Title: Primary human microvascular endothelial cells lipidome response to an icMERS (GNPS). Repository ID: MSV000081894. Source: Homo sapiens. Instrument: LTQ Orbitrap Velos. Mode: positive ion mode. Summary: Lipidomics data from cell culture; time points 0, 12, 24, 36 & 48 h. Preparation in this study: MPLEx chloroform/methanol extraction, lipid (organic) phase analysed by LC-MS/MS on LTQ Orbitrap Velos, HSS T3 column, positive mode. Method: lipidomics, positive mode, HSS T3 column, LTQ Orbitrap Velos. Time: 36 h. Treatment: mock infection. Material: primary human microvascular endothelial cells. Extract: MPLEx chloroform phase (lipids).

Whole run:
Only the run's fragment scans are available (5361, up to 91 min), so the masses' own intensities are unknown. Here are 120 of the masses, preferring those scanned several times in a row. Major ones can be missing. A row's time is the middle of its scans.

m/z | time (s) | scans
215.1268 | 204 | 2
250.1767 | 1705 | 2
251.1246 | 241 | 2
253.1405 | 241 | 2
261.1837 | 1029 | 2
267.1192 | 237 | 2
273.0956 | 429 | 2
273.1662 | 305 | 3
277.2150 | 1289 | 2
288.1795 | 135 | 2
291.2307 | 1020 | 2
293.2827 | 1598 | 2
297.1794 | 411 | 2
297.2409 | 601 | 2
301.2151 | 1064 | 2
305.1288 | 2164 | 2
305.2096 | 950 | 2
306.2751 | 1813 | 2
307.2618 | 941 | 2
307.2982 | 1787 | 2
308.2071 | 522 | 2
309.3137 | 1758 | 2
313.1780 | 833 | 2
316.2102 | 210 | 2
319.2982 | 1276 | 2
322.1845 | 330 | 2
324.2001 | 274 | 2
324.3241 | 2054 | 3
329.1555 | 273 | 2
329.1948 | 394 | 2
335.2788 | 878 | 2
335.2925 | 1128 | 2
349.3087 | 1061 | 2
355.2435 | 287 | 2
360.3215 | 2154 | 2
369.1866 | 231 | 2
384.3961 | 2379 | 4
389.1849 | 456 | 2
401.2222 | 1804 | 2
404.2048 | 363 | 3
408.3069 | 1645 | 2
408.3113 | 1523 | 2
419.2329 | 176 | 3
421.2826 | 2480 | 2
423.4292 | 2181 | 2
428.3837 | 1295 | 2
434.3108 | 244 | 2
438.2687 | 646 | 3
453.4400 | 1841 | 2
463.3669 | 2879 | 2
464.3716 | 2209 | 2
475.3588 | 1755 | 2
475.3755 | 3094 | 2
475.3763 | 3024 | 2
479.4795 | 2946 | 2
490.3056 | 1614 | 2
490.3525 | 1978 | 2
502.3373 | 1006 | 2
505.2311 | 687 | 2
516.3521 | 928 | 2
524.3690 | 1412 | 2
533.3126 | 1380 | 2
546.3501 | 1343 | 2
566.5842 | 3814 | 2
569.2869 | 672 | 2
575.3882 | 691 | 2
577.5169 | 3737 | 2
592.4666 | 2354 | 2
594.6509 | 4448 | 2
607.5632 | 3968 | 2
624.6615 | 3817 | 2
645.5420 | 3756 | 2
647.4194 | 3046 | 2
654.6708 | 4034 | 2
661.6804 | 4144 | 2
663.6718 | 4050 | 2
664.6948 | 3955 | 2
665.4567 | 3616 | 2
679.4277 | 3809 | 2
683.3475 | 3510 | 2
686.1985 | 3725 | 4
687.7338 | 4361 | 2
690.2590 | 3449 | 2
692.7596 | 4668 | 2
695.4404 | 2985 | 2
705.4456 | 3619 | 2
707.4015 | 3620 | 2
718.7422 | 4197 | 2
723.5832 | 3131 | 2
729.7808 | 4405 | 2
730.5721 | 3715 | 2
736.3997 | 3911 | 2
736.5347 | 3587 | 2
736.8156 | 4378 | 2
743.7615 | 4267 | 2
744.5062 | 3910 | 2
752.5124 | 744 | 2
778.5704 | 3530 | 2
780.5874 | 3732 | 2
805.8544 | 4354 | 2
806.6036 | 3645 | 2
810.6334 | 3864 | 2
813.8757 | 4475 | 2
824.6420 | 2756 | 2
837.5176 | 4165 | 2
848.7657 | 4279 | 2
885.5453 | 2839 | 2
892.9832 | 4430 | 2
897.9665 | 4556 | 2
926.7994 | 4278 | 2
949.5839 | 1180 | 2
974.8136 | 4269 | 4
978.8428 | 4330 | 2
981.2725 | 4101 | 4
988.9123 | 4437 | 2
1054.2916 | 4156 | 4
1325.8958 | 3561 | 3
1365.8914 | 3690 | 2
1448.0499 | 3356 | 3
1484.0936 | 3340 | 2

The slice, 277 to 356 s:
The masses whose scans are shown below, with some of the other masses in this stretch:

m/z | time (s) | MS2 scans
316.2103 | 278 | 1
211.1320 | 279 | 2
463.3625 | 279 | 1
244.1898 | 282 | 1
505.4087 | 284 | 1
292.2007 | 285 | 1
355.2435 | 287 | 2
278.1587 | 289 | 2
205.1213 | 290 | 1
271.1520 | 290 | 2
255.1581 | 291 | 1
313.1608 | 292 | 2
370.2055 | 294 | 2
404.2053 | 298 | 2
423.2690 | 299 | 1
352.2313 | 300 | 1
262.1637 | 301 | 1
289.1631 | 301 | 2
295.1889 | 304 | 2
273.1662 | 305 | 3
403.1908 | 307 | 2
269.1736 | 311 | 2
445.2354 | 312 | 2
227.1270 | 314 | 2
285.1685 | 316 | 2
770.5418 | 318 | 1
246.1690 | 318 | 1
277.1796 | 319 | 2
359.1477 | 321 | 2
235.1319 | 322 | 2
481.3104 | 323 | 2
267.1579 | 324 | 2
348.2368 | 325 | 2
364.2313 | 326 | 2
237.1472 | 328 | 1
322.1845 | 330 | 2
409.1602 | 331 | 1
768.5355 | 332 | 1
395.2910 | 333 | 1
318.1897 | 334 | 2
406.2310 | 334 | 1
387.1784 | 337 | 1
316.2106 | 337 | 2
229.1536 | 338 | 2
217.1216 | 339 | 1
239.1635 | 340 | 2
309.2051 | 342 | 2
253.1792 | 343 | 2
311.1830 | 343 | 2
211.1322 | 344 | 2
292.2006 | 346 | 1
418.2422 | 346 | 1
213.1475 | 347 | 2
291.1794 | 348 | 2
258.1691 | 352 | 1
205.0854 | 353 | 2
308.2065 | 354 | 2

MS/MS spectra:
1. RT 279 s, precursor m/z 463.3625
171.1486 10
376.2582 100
Low-mass fragments fit 171.1486 C9H19N2O+. Formula candidates: C26H47N4O3+, score 0.37. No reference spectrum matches.

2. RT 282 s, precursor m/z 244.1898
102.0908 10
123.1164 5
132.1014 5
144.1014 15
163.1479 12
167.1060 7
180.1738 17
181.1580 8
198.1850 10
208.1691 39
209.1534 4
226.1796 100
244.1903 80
Ion C13H26NO3+, likely [M+H]+ of C13H25NO3; structure open. (p = 0.94).
Fragment ions:
- 102.0908 = C5H12NO+
- 123.1164 = C9H15+
- 132.1014 = C6H14NO2+
- 144.1014 = C7H14NO2+
- 163.1479 = C12H19+
- 167.1060 = C10H15O2+
- 180.1738 = C12H22N+ (CH2O2 + H2O lost)
- 181.1580 = C12H21O+ (CH5NO2 lost)
- 198.1850 = C12H24NO+ (CH2O2 lost)
- 208.1691 = C13H22NO+ (2 H2O lost)
- 209.1534 = C13H21O2+ (H2O + NH3 lost)
- 226.1796 = C13H24NO2+ (H2O lost)
- 244.1903 = C13H26NO3+ (precursor)
Candidates for C13H25NO3 [M+H]+, with the chance of each:
- 0.08 13-amino-13-oxotridecanoic acid, NC(=O)CCCCCCCCCCCC(=O)O (in silico)
- 0.05 N-Undecanoylglycine, CCCCCCCCCCC(=O)NCC(=O)O
- 0.04 NCCCC(=O)CCCCCCCCC(=O)O (in silico)
- 0.83 none of these

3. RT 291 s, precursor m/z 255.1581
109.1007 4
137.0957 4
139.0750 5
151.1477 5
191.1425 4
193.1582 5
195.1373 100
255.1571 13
The ion is C14H23O4+. (p = 0.99).
Fragment ions:
- 109.1007 = C8H13+
- 137.0957 = C9H13O+
- 139.0750 = C8H11O2+
- 151.1477 = C11H19+
- 191.1425 = C13H19O+ (CH2O2 + H2O lost)
- 193.1582 = C13H21O+ (CH2O3 lost)
- 195.1373 = C12H19O2+ (C2H4O2 lost)
- 255.1571 = C14H23O4+ (precursor)

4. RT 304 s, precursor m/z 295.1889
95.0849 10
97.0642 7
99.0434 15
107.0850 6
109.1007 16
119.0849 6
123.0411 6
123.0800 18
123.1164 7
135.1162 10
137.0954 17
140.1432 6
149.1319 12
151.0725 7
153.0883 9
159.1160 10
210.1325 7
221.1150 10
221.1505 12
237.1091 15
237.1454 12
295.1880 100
The ion is C17H27O4+. (p = 0.99).
Fragment ions:
- 95.0849 = C7H11+
- 97.0642 = C6H9O+
- 99.0434 = C5H7O2+
- 107.0850 = C8H11+
- 109.1007 = C8H13+
- 119.0849 = C9H11+
- 123.0800 = C8H11O+
- 123.1164 = C9H15+
- 135.1162 = C10H15+
- 137.0954 = C9H13O+
- 149.1319 = C11H17+
- 159.1160 = C12H15+
- 295.1880 = C17H27O4+ (precursor)

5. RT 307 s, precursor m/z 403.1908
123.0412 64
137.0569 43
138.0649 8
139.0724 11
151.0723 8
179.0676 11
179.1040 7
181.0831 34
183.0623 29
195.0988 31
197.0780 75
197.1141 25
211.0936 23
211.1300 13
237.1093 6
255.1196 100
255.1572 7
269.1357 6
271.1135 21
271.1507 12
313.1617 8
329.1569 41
Ion C17H32NaO9+, likely [M+Na]+ of C17H32O9; structure open. (p = 0.77).
Fragment ions:
- 123.0412 = C5H8NaO2+
- 137.0569 = C6H10NaO2+
- 139.0724 = C6H12NaO2+
- 151.0723 = C7H12NaO2+
- 179.0676 = C8H12NaO3+
- 179.1040 = C9H16NaO2+
- 181.0831 = C8H14NaO3+
- 183.0623 = C7H12NaO4+
- 195.0988 = C9H16NaO3+
- 197.0780 = C8H14NaO4+
- 197.1141 = C9H18NaO3+
- 211.0936 = C9H16NaO4+
- 211.1300 = C10H20NaO3+
- 237.1093 = C11H18NaO4+
- 255.1196 = C11H20NaO5+
- 255.1572 = C14H23O4+
- 269.1357 = C12H22NaO5+
- 271.1135 = C11H20NaO6+
- 271.1507 = C12H24NaO5+
- 313.1617 = C14H26NaO6+ (C3H6O3 lost)

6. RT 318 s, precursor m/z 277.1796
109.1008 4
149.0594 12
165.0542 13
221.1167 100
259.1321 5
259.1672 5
Ion C17H25O3+, likely [M+H]+ of C17H24O3; structure open. (p = 0.79).
Fragment ions:
- 109.1008 = C8H13+
- 149.0594 = C9H9O2+
- 165.0542 = C9H9O3+
- 221.1167 = C13H17O3+ (C4H8 lost)
- 259.1672 = C17H23O2+ (H2O lost)

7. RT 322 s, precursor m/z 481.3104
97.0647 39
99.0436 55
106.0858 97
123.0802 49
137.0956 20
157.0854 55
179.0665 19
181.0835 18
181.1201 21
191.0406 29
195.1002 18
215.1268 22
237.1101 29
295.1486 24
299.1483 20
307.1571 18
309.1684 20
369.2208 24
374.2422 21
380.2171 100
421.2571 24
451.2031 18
Low-mass fragments fit 157.0854 C8H13O3+, 137.0956 C9H13O+, 123.0802 C8H11O+, 106.0858 C4H12NO2+, 97.0647 C6H9O+. Formula: undetermined. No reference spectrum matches.

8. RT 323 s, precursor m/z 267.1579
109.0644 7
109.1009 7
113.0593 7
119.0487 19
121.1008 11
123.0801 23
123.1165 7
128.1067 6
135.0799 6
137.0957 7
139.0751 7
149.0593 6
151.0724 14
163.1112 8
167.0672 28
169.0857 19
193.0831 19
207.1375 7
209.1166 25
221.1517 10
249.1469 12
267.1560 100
Precursor loses H2O to 249.1469, C2H4O2 to 207.1375, C6H10O4 to 121.1008. Low-mass fragments fit 163.1112 C11H15O+, 137.0957 C9H13O+, 135.0799 C9H11O+, 128.1067 C7H14NO+, 123.1165 C9H15+, 123.0801 C8H11O+, 121.1008 C9H13+, 113.0593 C6H9O2+, 109.1009 C8H13+, 109.0644 C7H9O+. Formula: undetermined. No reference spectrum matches.

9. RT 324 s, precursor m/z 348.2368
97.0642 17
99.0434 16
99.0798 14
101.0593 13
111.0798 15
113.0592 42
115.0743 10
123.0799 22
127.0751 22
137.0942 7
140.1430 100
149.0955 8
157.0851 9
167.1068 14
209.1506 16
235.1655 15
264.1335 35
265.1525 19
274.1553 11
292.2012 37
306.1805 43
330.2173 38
Low-mass fragments fit 149.0955 C10H13O+, 140.1430 C9H18N+, 127.0751 C7H11O2+, 123.0799 C8H11O+, 113.0592 C6H9O2+, 101.0593 C5H9O2+. Formula: undetermined. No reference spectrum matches.

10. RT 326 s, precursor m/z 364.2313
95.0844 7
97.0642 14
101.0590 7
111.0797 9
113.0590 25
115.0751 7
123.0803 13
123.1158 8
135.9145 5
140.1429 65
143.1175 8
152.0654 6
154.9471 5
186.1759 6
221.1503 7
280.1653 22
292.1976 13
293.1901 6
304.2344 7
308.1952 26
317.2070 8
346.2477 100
Low-mass fragments fit 143.1175 C7H15N2O+, 140.1429 C9H18N+, 123.1158 C9H15+, 123.0803 C8H11O+, 115.0751 C6H11O2+. Formula: undetermined. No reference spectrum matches.

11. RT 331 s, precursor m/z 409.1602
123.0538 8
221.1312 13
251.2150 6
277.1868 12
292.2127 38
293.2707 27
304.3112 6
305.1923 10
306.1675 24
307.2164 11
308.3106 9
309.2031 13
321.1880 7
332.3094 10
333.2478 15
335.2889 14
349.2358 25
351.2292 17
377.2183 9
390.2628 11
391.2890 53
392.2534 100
Best ion formula, uncertain: C22H26NaO6+. Another ion of the same compound would help confirm this. Some main peaks are unassigned, so the spectrum may be mixed.

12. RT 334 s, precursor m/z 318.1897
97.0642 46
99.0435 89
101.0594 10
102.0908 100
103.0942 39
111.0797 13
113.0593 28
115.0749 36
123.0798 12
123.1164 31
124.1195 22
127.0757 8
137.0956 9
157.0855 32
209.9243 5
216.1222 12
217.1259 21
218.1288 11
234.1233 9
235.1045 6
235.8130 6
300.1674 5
Formula candidates: C15H28NO6+, score 0.55. Under C15H28NO6+: fragment formulas: 216.1222 C10H18NO4+, 157.0855 C8H13O3+, 137.0956 C9H13O+, 127.0757 C7H11O2+, 123.1164 C9H15+, 123.0798 C8H11O+, 115.0749 C6H11O2+, 113.0593 C6H9O2+, 111.0797 C7H11O+, 102.0908 C5H12NO+, 101.0594 C5H9O2+, 99.0435 C5H7O2+, 97.0642 C6H9O+. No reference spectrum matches.

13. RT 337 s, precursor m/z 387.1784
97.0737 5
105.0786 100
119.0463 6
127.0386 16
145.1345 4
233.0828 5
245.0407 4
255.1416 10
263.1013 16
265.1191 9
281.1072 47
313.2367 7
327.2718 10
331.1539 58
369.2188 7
Best ion formula, uncertain: C22H27O6+. This scan alone may not settle the call. Some main peaks are unassigned, so the spectrum may be mixed.

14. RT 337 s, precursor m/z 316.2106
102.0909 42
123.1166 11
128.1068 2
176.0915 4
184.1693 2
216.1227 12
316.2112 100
[M+H]+ of C16H29NO5; a weak lead is COC(=O)CCC(=O)OCCN1C(C)(C)CC(O)CC1(C)C or something close to it. (p = 0.52). Likely class: Fatty Acyls.
Fragment ions:
- 102.0909 = C5H12NO+
- 123.1166 = C9H15+
- 128.1068 = C7H14NO+
- 176.0915 = C7H14NO4+
- 184.1693 = C11H22NO+
- 216.1227 = C10H18NO4+
- 316.2112 = C16H30NO5+ (precursor)
Candidates for C16H29NO5 [M+H]+, with the chance of each:
- 0.43 COC(=O)CCC(=O)OCCN1C(C)(C)CC(O)CC1(C)C
- 0.07 C=C(CC(=O)OC)OOCCN1C(C)(C)CC(O)CC1(C)C
- 0.05 COC(=O)CCC(=O)OCCN1C(C)(C)CCC(O)C1(C)C
- 0.45 none of these

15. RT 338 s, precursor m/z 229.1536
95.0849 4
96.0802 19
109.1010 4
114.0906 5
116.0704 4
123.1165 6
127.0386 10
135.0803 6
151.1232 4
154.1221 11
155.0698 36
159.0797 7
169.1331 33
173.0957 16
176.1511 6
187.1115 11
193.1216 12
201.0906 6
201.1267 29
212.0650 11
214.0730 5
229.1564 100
Ion C11H21N2O3+, likely [M+H]+ of C11H20N2O3; structure open. This scan alone may not settle the call. (p = 0.81).
Fragment ions:
- 95.0849 = C7H11+
- 96.0802 = C6H10N+
- 109.1010 = C8H13+
- 114.0906 = C6H12NO+
- 116.0704 = C5H10NO2+
- 123.1165 = C9H15+
- 127.0386 = C6H7O3+
- 135.0803 = C9H11O+
- 151.1232 = C9H15N2+ (C2H6O3 lost)
- 154.1221 = C9H16NO+ (C2H5NO2 lost)
- 155.0698 = C8H11O3+ (C3H10N2 lost)
- 169.1331 = C9H17N2O+ (C2H4O2 lost)
- 229.1564 = C11H21N2O3+ (precursor)

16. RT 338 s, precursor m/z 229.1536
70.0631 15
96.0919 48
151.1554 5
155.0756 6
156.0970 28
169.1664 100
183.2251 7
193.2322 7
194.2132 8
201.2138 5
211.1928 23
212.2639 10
The ion is C11H21N2O3+. This scan alone may not settle the call. Some main peaks are unassigned, so the spectrum may be mixed.

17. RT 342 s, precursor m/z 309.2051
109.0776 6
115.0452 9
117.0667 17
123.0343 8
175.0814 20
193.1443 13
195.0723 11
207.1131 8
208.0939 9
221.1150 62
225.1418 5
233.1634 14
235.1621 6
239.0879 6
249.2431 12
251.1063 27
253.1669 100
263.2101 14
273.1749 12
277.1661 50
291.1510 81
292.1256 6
The ion is C18H29O4+. This scan alone may not settle the call. Some main peaks are unassigned, so the spectrum may be mixed.

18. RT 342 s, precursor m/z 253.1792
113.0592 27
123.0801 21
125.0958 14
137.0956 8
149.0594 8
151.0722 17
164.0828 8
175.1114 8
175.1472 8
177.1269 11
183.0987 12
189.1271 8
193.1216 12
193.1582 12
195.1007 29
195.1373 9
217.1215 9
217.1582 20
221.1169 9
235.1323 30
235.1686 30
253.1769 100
Precursor loses H2O to 235.1686, 2 H2O to 217.1582, C2H4O2 to 193.1582. Low-mass fragments fit 137.0956 C9H13O+, 125.0958 C8H13O+, 123.0801 C8H11O+, 113.0592 C6H9O2+. Formula: undetermined. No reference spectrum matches.

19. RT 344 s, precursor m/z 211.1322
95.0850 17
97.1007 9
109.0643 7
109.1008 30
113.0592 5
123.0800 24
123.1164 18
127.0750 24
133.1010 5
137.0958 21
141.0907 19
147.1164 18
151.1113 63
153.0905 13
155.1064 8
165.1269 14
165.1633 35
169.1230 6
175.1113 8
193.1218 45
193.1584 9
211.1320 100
Ion C12H19O3+, likely [M+H]+ of C12H18O3; structure open. (p = 0.80).
Fragment ions:
- 95.0850 = C7H11+
- 97.1007 = C7H13+
- 109.0643 = C7H9O+
- 109.1008 = C8H13+
- 113.0592 = C6H9O2+ (C6H10O lost)
- 123.0800 = C8H11O+ (C4H8O2 lost)
- 123.1164 = C9H15+ (C3H4O3 lost)
- 127.0750 = C7H11O2+ (C5H8O lost)
- 133.1010 = C10H13+ (C2H6O3 lost)
- 137.0958 = C9H13O+ (C3H6O2 lost)
- 141.0907 = C8H13O2+ (C4H6O lost)
- 147.1164 = C11H15+ (CH2O2 + H2O lost)
- 151.1113 = C10H15O+ (C2H4O2 lost)
- 153.0905 = C9H13O2+ (C3H6O lost)
- 155.1064 = C9H15O2+ (C3H4O lost)
- 165.1269 = C11H17O+ (CH2O2 lost)
- 175.1113 = C12H15O+ (2 H2O lost)
- 193.1218 = C12H17O2+ (H2O lost)
- 211.1320 = C12H19O3+ (precursor)

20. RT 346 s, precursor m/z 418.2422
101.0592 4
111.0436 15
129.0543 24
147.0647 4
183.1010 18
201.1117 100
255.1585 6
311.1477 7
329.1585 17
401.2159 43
The ion is C20H36NO8+. (p = 1.00).
Fragment ions:
- 101.0592 = C5H9O2+
- 111.0436 = C6H7O2+
- 129.0543 = C6H9O3+
- 147.0647 = C6H11O4+
- 183.1010 = C10H15O3+
- 201.1117 = C10H17O4+
- 255.1585 = C14H23O4+
- 329.1585 = C16H25O7+ (C4H11NO lost)
- 401.2159 = C20H33O8+ (NH3 lost)

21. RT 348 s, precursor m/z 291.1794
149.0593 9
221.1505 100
Formula candidates: C15H23N4O2+, score 0.08. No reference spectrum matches.

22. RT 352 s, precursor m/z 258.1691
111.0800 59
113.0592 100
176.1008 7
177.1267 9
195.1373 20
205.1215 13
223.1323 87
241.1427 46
The ion is C13H24NO4+. (p = 1.00). Likely class: Lactones.
Fragment ions:
- 111.0800 = C7H11O+
- 113.0592 = C6H9O2+
- 177.1267 = C12H17O+
- 195.1373 = C12H19O2+ (CH5NO2 lost)
- 205.1215 = C13H17O2+ (2 H2O + NH3 lost)
- 223.1323 = C13H19O3+ (H2O + NH3 lost)
- 241.1427 = C13H21O4+ (NH3 lost)

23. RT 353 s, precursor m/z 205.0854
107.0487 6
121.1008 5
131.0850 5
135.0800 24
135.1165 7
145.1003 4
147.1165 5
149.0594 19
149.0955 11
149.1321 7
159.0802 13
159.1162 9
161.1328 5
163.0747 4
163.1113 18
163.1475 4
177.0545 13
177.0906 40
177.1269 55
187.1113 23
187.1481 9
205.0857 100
Best ion formula, uncertain: C12H13O3+.

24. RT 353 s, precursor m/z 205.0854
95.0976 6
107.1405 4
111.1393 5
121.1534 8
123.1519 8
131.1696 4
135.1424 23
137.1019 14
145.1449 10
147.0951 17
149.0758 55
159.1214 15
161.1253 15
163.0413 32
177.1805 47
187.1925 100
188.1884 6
Best ion formula, uncertain: C12H13O3+. This scan alone may not settle the call. Some main peaks are unassigned, so the spectrum may be mixed.

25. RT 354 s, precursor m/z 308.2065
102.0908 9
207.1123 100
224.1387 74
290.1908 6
Formula: undetermined. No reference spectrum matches.

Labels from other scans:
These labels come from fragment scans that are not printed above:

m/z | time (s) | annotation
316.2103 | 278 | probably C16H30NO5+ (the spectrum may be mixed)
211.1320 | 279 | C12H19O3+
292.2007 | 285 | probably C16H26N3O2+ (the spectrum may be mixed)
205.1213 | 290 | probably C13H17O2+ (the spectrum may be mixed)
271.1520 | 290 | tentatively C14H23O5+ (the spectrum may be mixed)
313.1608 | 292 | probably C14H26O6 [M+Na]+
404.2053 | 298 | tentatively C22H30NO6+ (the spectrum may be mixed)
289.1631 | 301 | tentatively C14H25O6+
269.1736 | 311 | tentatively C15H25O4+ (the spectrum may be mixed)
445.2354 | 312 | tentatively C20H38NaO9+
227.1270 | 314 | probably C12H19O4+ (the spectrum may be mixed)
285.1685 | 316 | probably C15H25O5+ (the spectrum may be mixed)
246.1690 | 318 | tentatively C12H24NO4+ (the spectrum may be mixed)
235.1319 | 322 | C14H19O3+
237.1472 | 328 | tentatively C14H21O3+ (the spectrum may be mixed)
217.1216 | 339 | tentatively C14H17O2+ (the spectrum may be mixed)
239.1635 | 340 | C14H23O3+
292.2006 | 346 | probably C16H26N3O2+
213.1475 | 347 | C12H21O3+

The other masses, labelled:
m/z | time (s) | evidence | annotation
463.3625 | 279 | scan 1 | no label
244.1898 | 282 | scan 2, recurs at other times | probably C13H25NO3 [M+H]+ (perhaps background, or a peak's tail)
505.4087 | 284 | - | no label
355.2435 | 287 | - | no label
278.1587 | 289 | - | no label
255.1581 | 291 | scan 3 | C14H23O4+
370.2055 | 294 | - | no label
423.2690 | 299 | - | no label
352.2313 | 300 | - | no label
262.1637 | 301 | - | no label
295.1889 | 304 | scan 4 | C17H27O4+
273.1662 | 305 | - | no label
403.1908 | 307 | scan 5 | probably C17H32O9 [M+Na]+
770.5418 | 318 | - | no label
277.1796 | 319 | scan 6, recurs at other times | probably C17H24O3 [M+H]+ (perhaps background, or a peak's tail)
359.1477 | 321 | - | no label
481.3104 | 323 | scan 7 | no label
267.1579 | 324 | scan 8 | no label
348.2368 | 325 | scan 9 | no label
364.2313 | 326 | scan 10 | no label
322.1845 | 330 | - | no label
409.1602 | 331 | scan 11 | tentatively C22H26NaO6+ (the spectrum may be mixed)
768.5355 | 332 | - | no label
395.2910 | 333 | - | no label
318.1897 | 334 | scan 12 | no label
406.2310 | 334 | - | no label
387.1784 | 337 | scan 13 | tentatively C22H27O6+ (the spectrum may be mixed)
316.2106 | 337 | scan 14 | tentatively COC(=O)CCC(=O)OCCN1C(C)(C)CC(O)CC1(C)C or an isomer, C16H29NO5 [M+H]+, usually a lab contaminant
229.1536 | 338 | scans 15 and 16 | probably C11H20N2O3 [M+H]+
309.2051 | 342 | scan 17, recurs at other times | probably C18H29O4+ (the spectrum may be mixed) (perhaps background, or a peak's tail)
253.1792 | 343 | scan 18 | no label
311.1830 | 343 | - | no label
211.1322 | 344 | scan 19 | probably C12H18O3 [M+H]+
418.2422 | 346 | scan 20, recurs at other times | C20H36NO8+ (perhaps background, or a peak's tail)
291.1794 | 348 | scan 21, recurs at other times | no label (perhaps background, or a peak's tail)
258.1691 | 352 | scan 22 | C13H24NO4+
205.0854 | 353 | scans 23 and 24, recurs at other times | tentatively C12H13O3+ (perhaps background, or a peak's tail)
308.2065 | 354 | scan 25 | no label